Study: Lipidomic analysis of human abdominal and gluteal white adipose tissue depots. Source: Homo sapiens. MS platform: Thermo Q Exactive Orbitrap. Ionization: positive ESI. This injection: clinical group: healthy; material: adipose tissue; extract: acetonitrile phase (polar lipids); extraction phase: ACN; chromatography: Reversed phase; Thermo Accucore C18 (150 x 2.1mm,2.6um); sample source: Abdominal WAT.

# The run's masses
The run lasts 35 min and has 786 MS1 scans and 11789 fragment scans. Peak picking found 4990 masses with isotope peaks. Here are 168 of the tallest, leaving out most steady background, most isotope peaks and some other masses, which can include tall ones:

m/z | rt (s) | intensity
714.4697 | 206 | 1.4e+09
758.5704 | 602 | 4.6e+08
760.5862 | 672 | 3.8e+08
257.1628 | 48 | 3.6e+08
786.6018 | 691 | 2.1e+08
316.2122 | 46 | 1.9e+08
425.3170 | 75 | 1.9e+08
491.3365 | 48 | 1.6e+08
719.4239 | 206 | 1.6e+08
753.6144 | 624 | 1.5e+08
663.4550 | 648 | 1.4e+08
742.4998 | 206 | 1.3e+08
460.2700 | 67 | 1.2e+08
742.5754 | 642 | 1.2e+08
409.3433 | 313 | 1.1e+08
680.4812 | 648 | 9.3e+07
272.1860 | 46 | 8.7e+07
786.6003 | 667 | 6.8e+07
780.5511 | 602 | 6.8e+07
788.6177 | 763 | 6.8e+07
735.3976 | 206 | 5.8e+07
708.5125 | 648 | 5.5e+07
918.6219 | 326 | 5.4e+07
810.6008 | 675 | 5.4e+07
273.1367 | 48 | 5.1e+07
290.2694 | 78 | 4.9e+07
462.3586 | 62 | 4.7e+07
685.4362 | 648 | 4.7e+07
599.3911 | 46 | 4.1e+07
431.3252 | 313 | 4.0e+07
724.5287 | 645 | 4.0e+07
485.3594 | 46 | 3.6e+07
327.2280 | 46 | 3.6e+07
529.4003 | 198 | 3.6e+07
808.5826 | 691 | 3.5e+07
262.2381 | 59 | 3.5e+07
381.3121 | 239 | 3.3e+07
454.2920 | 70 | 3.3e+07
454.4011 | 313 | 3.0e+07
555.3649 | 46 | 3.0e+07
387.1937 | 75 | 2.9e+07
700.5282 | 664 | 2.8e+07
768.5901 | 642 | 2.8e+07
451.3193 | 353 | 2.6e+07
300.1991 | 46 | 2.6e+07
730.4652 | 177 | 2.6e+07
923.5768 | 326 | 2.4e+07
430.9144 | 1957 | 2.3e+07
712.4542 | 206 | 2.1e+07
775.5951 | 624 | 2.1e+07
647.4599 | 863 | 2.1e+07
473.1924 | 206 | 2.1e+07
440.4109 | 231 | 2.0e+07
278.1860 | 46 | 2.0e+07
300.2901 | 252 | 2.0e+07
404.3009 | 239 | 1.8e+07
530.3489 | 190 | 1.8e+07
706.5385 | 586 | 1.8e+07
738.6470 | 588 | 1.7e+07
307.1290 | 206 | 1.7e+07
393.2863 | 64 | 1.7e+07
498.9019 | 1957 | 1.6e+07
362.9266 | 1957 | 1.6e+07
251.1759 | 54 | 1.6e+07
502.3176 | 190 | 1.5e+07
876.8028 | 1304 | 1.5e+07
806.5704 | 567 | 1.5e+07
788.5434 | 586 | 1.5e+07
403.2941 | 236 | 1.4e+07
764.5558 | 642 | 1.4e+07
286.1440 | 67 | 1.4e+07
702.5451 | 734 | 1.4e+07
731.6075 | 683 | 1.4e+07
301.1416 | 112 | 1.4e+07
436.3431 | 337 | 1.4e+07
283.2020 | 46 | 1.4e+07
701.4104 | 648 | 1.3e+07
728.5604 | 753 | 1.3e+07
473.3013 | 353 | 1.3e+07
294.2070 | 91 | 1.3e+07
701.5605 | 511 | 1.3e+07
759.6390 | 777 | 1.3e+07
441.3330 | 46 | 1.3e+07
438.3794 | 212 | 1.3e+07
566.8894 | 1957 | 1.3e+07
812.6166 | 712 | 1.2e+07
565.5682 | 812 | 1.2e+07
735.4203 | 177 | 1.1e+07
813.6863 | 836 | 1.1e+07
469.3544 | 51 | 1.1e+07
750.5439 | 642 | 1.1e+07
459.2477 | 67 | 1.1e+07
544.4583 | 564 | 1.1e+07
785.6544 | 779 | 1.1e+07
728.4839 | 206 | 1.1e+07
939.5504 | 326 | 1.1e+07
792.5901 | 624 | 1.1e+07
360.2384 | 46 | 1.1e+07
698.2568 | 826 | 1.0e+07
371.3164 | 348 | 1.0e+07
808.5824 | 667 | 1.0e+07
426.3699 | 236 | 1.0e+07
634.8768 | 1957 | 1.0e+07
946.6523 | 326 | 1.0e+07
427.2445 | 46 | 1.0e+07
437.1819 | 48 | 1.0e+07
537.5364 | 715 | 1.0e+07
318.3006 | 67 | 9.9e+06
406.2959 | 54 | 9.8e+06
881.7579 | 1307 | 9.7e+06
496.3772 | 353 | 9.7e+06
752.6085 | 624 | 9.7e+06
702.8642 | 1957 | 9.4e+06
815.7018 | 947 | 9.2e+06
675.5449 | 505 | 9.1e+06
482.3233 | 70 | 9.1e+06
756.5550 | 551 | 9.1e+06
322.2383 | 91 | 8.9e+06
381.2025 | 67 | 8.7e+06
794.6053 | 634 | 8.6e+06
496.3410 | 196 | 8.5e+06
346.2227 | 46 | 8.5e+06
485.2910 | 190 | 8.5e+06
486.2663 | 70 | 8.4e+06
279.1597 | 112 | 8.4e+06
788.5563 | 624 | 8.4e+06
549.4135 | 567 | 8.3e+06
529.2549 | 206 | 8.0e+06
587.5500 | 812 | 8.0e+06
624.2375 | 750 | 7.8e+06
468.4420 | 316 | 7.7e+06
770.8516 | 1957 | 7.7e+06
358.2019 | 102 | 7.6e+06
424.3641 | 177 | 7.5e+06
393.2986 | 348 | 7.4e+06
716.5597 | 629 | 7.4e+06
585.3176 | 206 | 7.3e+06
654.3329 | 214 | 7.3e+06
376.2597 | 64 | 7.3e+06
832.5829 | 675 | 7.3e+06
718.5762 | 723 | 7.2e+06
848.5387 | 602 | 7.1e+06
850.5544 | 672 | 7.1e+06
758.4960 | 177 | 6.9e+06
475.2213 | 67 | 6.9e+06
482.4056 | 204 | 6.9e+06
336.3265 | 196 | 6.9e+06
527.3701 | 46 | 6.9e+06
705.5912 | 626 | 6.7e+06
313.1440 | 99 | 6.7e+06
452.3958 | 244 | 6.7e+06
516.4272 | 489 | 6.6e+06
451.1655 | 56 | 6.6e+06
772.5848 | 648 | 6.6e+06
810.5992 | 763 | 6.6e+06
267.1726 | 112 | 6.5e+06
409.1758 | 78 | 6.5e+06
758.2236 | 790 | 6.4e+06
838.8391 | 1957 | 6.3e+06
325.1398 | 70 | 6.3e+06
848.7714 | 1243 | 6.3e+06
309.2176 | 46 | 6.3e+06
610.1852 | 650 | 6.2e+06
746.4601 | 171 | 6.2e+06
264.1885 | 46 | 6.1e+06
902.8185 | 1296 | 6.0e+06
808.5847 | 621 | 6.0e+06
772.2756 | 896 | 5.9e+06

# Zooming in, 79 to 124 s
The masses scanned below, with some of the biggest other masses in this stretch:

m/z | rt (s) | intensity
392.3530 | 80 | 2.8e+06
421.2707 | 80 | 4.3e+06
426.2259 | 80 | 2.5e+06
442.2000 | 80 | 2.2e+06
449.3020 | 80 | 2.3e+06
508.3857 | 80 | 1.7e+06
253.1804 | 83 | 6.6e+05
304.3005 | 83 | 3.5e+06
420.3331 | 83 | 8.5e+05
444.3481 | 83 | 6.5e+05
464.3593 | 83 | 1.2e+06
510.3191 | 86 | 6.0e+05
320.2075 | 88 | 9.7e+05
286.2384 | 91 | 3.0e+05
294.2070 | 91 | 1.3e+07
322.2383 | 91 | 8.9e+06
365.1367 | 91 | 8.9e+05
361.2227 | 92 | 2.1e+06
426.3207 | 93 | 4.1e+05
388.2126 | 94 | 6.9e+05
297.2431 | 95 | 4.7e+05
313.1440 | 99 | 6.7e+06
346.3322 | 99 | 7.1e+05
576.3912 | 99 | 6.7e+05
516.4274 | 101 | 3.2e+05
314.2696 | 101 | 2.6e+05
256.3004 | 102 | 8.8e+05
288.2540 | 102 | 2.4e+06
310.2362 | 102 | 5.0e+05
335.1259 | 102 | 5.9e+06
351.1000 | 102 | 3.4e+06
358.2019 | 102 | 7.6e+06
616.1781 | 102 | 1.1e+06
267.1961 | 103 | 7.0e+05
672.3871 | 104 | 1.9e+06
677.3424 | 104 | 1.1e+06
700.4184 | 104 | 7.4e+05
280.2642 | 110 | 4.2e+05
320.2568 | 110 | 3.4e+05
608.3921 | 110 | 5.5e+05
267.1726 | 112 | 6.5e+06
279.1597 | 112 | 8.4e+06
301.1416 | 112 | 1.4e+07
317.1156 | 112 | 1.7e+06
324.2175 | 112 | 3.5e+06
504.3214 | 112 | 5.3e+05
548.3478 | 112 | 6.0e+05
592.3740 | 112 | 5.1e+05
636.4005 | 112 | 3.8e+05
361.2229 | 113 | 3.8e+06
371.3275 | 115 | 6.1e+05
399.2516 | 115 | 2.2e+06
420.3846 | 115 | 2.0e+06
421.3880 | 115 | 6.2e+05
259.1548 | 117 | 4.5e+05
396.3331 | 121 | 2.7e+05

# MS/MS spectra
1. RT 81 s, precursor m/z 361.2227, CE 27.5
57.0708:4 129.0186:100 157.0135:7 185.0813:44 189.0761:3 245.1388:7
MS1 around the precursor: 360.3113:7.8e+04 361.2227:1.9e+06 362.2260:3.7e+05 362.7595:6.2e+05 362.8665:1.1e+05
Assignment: [M+H]+ of Tributyl citrate (C18H32O7); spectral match. CCCCOC(=O)CC(O)(CC(=O)OCCCC)C(=O)OCCCC. Class: Organic acids and derivatives > Carboxylic acids and derivatives.
Annotated peaks:
  57.0708 C4H9+ (*CCCC)
  129.0186 C5H5O4+
  157.0135 C6H5O5+
  185.0813 C9H13O4+

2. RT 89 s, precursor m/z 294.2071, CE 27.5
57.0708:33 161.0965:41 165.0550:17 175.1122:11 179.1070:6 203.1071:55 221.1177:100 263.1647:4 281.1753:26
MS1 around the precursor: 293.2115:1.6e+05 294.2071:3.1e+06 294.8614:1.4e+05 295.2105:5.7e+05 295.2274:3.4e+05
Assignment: Composition C17H28NO3+; not identified further. Class: Benzene and substituted derivatives.
Annotated peaks:
  57.0708 C4H9+
  161.0965 C11H13O+
  165.0550 C9H9O3+
  175.1122 C12H15O+
  179.1070 C11H15O2+
  221.1177 C13H17O3+ (C4H11N lost)
  263.1647 C16H23O3+ (CH5N lost)

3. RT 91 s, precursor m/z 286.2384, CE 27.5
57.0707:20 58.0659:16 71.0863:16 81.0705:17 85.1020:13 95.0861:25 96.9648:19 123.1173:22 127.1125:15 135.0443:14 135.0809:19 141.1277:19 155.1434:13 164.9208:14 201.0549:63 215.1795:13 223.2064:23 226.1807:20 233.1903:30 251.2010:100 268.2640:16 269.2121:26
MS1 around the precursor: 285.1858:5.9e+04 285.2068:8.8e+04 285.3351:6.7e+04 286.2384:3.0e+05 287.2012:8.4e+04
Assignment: Best ion formula, uncertain: C16H32NO3+.
Annotated peaks:
  57.0707 C4H9+
  58.0659 C3H8N+
  71.0863 C5H11+
  81.0705 C6H9+
  85.1020 C6H13+
  95.0861 C7H11+
  123.1173 C9H15+
  127.1125 C8H15O+
  135.0809 C9H11O+
  141.1277 C9H17O+
  155.1434 C10H19O+
  215.1795 C16H23+
  223.2064 C15H27O+ (CH5NO2 lost)
  226.1807 C13H24NO2+ (C3H8O lost)
  233.1903 C16H25O+ (2 H2O + NH3 lost)
  251.2010 C16H27O2+ (H2O + NH3 lost)
  269.2121 C16H29O3+ (NH3 lost)

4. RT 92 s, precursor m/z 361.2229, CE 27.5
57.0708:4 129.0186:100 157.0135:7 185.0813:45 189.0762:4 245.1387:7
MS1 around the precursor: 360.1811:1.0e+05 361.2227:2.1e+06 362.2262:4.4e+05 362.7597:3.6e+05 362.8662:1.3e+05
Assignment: [M+H]+, C18H32O7, CCCCOC(=O)CC(O)(CC(=O)OCCCC)C(=O)OCCCC, Tributyl citrate [level 2]. (Carboxylic acids and derivatives).
Annotated peaks:
  57.0708 C4H9+ (*CCCC)
  129.0186 C5H5O4+
  157.0135 C6H5O5+
  185.0813 C9H13O4+

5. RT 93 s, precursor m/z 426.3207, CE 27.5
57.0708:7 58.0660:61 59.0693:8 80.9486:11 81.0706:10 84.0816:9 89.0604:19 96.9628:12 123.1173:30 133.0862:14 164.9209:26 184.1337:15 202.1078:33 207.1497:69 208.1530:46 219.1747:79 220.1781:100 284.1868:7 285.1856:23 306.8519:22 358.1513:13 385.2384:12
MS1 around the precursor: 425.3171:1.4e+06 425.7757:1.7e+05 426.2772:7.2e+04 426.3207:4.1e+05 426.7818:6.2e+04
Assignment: Composition C27H41N2O2+; not identified further. The selected precursor is its M+1 isotope peak.

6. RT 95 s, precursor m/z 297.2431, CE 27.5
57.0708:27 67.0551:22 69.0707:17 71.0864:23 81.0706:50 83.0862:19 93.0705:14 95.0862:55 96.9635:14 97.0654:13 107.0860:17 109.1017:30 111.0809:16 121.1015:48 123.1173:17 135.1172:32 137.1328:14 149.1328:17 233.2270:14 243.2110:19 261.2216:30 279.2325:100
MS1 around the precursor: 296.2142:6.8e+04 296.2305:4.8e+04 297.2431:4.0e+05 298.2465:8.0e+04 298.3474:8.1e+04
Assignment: Composition C18H33O3+; not identified further.
Annotated peaks:
  57.0708 C4H9+
  67.0551 C5H7+
  69.0707 C5H9+
  71.0864 C5H11+
  81.0706 C6H9+
  83.0862 C6H11+
  93.0705 C7H9+
  95.0862 C7H11+
  97.0654 C6H9O+
  107.0860 C8H11+
  109.1017 C8H13+
  111.0809 C7H11O+
  121.1015 C9H13+
  123.1173 C9H15+
  135.1172 C10H15+
  137.1328 C10H17+
  149.1328 C11H17+
  233.2270 C17H29+ (CH2O2 + H2O lost)
  243.2110 C18H27+ (3 H2O lost)
  261.2216 C18H29O+ (2 H2O lost)
  279.2325 C18H31O2+ (H2O lost)

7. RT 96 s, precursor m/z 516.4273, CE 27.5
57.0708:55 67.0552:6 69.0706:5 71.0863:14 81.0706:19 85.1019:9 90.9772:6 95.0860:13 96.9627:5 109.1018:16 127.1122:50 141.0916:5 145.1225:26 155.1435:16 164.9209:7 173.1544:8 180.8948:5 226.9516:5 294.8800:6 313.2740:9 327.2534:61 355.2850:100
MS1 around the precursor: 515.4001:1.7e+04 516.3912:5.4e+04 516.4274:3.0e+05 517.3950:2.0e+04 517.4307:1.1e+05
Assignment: Ion C29H58NO6+, likely [M+NH4]+ of C29H54O6; structure open. Class: Glycerolipids.
Annotated peaks:
  57.0708 C4H9+
  67.0552 C5H7+
  69.0706 C5H9+
  71.0863 C5H11+
  81.0706 C6H9+
  85.1019 C6H13+
  95.0860 C7H11+
  109.1018 C8H13+
  127.1122 C8H15O+
  141.0916 C8H13O2+
  145.1225 C8H17O2+
  155.1435 C10H19O+
  173.1544 C10H21O2+
  327.2534 C19H35O4+
  355.2850 C21H39O4+

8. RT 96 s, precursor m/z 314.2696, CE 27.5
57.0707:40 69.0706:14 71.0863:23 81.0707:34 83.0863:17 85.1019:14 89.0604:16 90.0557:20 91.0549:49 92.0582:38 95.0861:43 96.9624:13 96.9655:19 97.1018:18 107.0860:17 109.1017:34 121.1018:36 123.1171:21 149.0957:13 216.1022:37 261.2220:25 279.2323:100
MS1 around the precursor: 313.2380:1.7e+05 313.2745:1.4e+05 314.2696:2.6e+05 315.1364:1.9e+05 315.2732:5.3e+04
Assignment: Composition C18H36NO3+; not identified further.
Annotated peaks:
  57.0707 C4H9+
  69.0706 C5H9+
  71.0863 C5H11+
  81.0707 C6H9+
  83.0863 C6H11+
  85.1019 C6H13+
  91.0549 C7H7+
  95.0861 C7H11+
  97.1018 C7H13+
  107.0860 C8H11+
  109.1017 C8H13+
  121.1018 C9H13+
  123.1171 C9H15+
  261.2220 C18H29O+ (2 H2O + NH3 lost)
  279.2323 C18H31O2+ (H2O + NH3 lost)

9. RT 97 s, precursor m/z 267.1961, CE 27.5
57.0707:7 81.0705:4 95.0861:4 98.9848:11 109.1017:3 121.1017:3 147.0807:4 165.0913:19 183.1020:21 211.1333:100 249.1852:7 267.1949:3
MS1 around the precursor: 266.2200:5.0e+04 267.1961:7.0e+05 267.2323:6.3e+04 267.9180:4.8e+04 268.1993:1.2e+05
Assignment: Ion C16H27O3+, likely [M+H]+ of C16H26O3; structure open.
Annotated peaks:
  57.0707 C4H9+
  95.0861 C7H11+
  165.0913 C10H13O2+
  183.1020 C10H15O3+ (C6H12 lost)
  211.1333 C12H19O3+ (C4H8 lost)
  249.1852 C16H25O2+ (H2O lost)
  267.1949 precursor

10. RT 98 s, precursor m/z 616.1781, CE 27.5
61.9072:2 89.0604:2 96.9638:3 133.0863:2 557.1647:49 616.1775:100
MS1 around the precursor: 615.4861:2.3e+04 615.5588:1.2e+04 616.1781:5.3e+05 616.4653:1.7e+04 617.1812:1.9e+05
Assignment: C27H28F2N7O6S+ fits the precursor's mass; [M+H]+ of C27H27F2N7O6S. Structure not assigned.
Annotated peaks:
  557.1647 C25H26FN6O6S+ (C2H2FN lost)
  616.1775 precursor

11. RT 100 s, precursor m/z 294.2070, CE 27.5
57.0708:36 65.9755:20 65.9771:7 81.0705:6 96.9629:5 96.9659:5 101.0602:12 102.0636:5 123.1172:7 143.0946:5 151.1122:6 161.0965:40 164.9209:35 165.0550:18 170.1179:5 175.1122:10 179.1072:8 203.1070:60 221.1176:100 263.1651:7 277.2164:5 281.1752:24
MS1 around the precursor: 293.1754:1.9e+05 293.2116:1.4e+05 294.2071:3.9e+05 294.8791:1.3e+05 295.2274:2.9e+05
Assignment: Composition C17H28NO3+; not identified further.
Annotated peaks:
  57.0708 C4H9+
  81.0705 C6H9+
  101.0602 C5H9O2+
  123.1172 C9H15+
  151.1122 C10H15O+
  161.0965 C11H13O+
  165.0550 C9H9O3+
  170.1179 C9H16NO2+
  175.1122 C12H15O+
  179.1072 C11H15O2+
  221.1176 C13H17O3+ (C4H11N lost)
  263.1651 C16H23O3+ (CH5N lost)

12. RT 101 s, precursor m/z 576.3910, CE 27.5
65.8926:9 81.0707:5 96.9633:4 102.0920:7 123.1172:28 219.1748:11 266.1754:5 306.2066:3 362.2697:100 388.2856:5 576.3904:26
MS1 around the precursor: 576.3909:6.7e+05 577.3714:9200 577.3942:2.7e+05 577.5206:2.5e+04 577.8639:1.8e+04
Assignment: Best ion formula, uncertain: C33H54NO7+. Class: Benzene and substituted derivatives.
Annotated peaks:
  81.0707 C6H9+
  102.0920 C5H12NO+
  123.1172 C9H15+
  219.1748 C15H23O+
  266.1754 C15H24NO3+
  362.2697 C22H36NO3+
  388.2856 C24H38NO3+
  576.3904 precursor

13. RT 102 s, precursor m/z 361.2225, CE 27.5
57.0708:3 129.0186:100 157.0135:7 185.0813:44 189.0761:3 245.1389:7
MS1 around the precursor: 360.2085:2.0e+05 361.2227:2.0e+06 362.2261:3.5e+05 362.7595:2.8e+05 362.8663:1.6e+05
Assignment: Level 2: Tributyl citrate | C18H32O7 | [M+H]+ | O=C(OCCCC)C(O)(CC(=O)OCCCC)CC(=O)OCCCC. (Organic acids and derivatives / Carboxylic acids and derivatives).
Annotated peaks:
  57.0708 C4H9+ (*CCCC)
  129.0186 C5H5O4+
  157.0135 C6H5O5+
  185.0813 C9H13O4+

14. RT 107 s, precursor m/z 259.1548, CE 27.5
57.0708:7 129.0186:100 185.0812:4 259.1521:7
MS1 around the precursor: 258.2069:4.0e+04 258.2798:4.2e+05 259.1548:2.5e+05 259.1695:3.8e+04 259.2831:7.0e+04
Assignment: Ion C13H23O5+, likely [M+H]+ of C13H22O5; structure open. Class: Keto acids and derivatives.
Ranked candidates for C13H22O5 [M+H]+:
  0.09 bis(2-methylpropyl) 3-oxopentanedioate, CC(C)COC(=O)CC(=O)CC(=O)OCC(C)C
  0.08 dibutyl 3-oxopentanedioate, CCCCOC(=O)CC(=O)CC(=O)OCCCC
  0.06 dibutyl 2-acetylpropanedioate, CCCCOC(=O)C(C(C)=O)C(=O)OCCCC
  0.05 bis(2-methylpropyl) 2-acetylpropanedioate, CC(=O)C(C(=O)OCC(C)C)C(=O)OCC(C)C
  0.72 other
Annotated peaks:
  57.0708 C4H9+
  129.0186 C5H5O4+
  185.0812 C9H13O4+ (C4H10O lost)
  259.1521 precursor

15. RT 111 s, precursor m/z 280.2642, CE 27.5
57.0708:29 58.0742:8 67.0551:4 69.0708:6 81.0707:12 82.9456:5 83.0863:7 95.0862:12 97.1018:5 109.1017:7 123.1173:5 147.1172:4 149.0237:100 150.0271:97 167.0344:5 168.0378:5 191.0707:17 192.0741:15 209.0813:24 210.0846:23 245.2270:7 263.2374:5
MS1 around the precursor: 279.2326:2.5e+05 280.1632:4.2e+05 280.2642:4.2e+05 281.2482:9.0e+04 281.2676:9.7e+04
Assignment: Best ion formula, uncertain: C18H34NO+. Possibly formed in the source. Some main peaks are unassigned, so the spectrum may be mixed. The spectrum may be mixed.

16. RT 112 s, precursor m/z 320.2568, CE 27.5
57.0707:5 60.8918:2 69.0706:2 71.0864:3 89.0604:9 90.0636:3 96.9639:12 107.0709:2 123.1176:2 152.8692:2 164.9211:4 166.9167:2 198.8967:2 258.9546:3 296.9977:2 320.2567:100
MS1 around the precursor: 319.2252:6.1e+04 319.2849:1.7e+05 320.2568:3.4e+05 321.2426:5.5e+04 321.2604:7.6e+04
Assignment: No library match. No formula scored well. Low-mass fragments fit 123.1176 C9H15+, 107.0709 C4H11O3+, 89.0604 C4H9O2+, 71.0864 C5H11+, 69.0706 C5H9+. Possible markers: 89.0604 (polyethylene glycol unit).

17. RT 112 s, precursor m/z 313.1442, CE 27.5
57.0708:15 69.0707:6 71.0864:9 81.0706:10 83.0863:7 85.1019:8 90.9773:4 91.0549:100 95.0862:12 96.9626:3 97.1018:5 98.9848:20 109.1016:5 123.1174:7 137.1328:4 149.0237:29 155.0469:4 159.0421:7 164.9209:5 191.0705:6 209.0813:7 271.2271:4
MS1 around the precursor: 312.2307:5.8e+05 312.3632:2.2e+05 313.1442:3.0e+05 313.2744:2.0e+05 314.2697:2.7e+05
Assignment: Benzyl butyl phthalate, CCCCOC(=O)c1ccccc1C(=O)OCc1ccccc1 or a close isomer (C19H20O4, [M+H]+). Class: Benzene and substituted derivatives.
Ranked candidates for C19H20O4 [M+H]+:
  0.48 Benzyl butyl phthalate, CCCCOC(=O)c1ccccc1C(=O)OCc1ccccc1
  0.52 other
Annotated peaks:
  57.0708 C4H9+
  69.0707 C5H9+
  71.0864 C5H11+
  81.0706 C6H9+
  83.0863 C6H11+
  85.1019 C6H13+
  91.0549 C7H7+
  95.0862 C7H11+
  97.1018 C7H13+
  109.1016 C8H13+
  123.1174 C9H15+
  149.0237 C8H5O3+
  191.0705 C11H11O3+
  209.0813 C11H13O4+

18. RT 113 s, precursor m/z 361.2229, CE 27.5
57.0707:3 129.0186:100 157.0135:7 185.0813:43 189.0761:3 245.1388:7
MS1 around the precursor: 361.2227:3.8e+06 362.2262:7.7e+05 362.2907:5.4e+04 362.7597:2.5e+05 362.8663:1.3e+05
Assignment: Putatively Tributyl citrate (C18H32O7, [M+H]+): O=C(CC(O)(CC(=O)OCCCC)C(=O)OCCCC)OCCCC. Compound class: Organic acids and derivatives / Carboxylic acids and derivatives.
Annotated peaks:
  57.0707 C4H9+ (*CCCC)
  129.0186 C5H5O4+
  157.0135 C6H5O5+
  185.0813 C9H13O4+

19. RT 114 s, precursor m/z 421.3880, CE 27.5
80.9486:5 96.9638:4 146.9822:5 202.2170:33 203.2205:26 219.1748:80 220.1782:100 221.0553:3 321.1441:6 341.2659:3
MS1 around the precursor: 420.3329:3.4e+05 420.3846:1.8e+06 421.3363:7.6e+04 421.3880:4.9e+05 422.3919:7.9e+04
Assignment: Composition C27H50NO2+; not identified further. The selected precursor is its M+1 isotope peak.

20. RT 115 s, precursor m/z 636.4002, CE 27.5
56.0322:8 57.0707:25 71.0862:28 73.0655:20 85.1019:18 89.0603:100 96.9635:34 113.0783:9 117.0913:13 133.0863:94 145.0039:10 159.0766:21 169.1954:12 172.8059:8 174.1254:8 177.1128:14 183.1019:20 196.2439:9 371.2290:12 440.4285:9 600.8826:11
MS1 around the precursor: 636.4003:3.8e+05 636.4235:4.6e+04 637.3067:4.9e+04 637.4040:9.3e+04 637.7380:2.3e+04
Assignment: Ion C28H62NO12S+, likely [M+NH4]+ of C28H58O12S; structure open. Class: Organic sulfuric acids and derivatives.
Ranked candidates for C28H58O12S [M+NH4]+:
  0.50 CCCCCCCCCCCCOCCOCCOCCOCCOCCOCCOCCOCCOS(=O)(=O)O
  0.50 other
Annotated peaks:
  57.0707 C4H9+
  71.0862 C5H11+
  73.0655 C4H9O+
  85.1019 C6H13+
  89.0603 C4H9O2+
  117.0913 C6H13O2+
  133.0863 C6H13O3+
  169.1954 C12H25+
  177.1128 C8H17O4+
  183.1019 C10H15O3+
  371.2290 C16H35O9+

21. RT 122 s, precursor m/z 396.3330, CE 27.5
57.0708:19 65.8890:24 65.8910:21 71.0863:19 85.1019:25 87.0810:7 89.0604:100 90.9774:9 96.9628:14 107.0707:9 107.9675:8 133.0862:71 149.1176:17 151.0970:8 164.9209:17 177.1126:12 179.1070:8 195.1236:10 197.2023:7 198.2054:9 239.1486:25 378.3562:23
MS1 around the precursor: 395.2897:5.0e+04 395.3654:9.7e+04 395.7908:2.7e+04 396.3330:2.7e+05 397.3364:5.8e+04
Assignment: Best ion formula, uncertain: C20H46NO6+.
Ranked candidates for C20H42O6 [M+NH4]+:
  0.35 2-[2-[2-[2-(2-decoxyethoxy)ethoxy]ethoxy]ethoxy]ethanol, CCCCCCCCCCOCCOCCOCCOCCOCCO
  0.04 CCCCCCCC(C)COCCOCCOCCOCCOCCO
  0.61 other
Annotated peaks:
  57.0708 C4H9+
  71.0863 C5H11+
  85.1019 C6H13+
  87.0810 C5H11O+
  89.0604 C4H9O2+
  107.0707 C4H11O3+
  133.0862 C6H13O3+
  149.1176 C7H17O3+
  151.0970 C6H15O4+
  177.1126 C8H17O4+
  179.1070 C11H15O2+
  195.1236 C8H19O5+

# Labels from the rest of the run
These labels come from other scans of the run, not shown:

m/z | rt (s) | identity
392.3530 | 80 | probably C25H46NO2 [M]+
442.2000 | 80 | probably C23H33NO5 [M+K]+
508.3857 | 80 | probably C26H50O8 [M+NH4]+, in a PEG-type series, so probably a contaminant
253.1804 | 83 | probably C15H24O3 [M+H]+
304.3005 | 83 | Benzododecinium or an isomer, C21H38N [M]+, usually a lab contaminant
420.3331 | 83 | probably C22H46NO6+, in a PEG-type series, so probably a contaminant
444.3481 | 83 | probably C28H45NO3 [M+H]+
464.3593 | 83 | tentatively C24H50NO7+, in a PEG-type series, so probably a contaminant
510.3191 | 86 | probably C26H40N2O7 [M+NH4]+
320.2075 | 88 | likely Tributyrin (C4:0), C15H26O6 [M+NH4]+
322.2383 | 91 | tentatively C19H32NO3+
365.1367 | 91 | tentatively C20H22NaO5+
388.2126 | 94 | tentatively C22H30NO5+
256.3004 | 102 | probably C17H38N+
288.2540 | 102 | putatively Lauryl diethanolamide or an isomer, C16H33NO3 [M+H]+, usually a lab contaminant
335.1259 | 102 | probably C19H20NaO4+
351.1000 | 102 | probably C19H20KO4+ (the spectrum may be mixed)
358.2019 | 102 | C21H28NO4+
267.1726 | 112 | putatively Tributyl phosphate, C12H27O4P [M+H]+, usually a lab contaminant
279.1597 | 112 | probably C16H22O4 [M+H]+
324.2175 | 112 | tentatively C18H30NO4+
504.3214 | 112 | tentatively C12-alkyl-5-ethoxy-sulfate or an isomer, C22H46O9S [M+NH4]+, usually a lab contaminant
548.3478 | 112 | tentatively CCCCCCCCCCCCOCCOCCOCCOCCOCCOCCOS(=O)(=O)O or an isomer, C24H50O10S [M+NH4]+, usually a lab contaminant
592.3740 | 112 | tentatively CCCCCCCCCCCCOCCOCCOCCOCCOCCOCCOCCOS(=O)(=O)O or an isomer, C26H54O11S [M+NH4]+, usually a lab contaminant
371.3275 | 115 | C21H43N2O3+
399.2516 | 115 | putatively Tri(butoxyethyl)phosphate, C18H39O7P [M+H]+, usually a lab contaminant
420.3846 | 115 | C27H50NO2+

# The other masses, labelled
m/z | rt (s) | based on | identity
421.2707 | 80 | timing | probably [M+NH4]+ of the molecule that gives 442.2000 (C23H33NO5)
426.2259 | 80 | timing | probably [M+Na]+ of the molecule that gives 442.2000 (C23H33NO5)
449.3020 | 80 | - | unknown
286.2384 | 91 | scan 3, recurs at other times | tentatively C16H32NO3+ (perhaps background, or a peak's tail)
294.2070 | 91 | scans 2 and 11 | C17H28NO3+
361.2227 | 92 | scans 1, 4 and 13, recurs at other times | putatively Tributyl citrate, C18H32O7 [M+H]+, usually a lab contaminant (perhaps background, or a peak's tail)
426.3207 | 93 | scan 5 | perhaps an isotope peak of C27H41N2O2+
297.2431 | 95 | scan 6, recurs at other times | C18H33O3+ (perhaps background, or a peak's tail)
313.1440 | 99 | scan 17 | Benzyl butyl phthalate or an isomer, C19H20O4 [M+H]+, usually a lab contaminant
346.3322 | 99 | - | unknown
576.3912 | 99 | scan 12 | tentatively C33H54NO7+
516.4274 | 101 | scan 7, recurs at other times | probably C29H54O6 [M+NH4]+ (perhaps background, or a peak's tail)
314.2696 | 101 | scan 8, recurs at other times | C18H36NO3+ (perhaps background, or a peak's tail)
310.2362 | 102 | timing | probably [M+Na]+ of the molecule that gives 288.2540 (putatively Lauryl diethanolamide or an isomer), usually a lab contaminant
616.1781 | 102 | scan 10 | probably C27H27F2N7O6S [M+H]+
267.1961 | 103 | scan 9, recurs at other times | probably C16H26O3 [M+H]+ (perhaps background, or a peak's tail)
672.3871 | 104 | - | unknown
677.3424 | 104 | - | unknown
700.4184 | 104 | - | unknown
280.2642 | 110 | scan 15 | tentatively C18H34NO+ (the spectrum may be mixed)
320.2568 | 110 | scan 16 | unknown
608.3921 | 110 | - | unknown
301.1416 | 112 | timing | probably [M+Na]+ of the molecule that gives 279.1597 (C16H22O4)
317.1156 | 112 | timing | probably [M+K]+ of the molecule that gives 279.1597 (C16H22O4)
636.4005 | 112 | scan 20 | probably C28H58O12S [M+NH4]+
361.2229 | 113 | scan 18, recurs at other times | putatively Tributyl citrate, C18H32O7 [M+H]+, usually a lab contaminant (perhaps background, or a peak's tail)
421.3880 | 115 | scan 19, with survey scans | probably an isotope peak of 420.3846
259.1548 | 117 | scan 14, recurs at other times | probably C13H22O5 [M+H]+ (perhaps background, or a peak's tail)
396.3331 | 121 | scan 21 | tentatively C20H46NO6+

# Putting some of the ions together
- At 80 s, 3 masses probably come from one molecule, C23H33NO5: 442.2000 [M+K]+, 426.2259 [M+Na]+ and 421.2707 [M+NH4]+.
- At 102 s, 2 masses probably come from one molecule, putatively Lauryl diethanolamide or an isomer (C16H33NO3), usually a lab contaminant: 288.2540 [M+H]+ and 310.2362 [M+Na]+.
- At 112 s, 3 masses probably come from one molecule, C16H22O4: 279.1597 [M+H]+, 301.1416 [M+Na]+ and 317.1156 [M+K]+.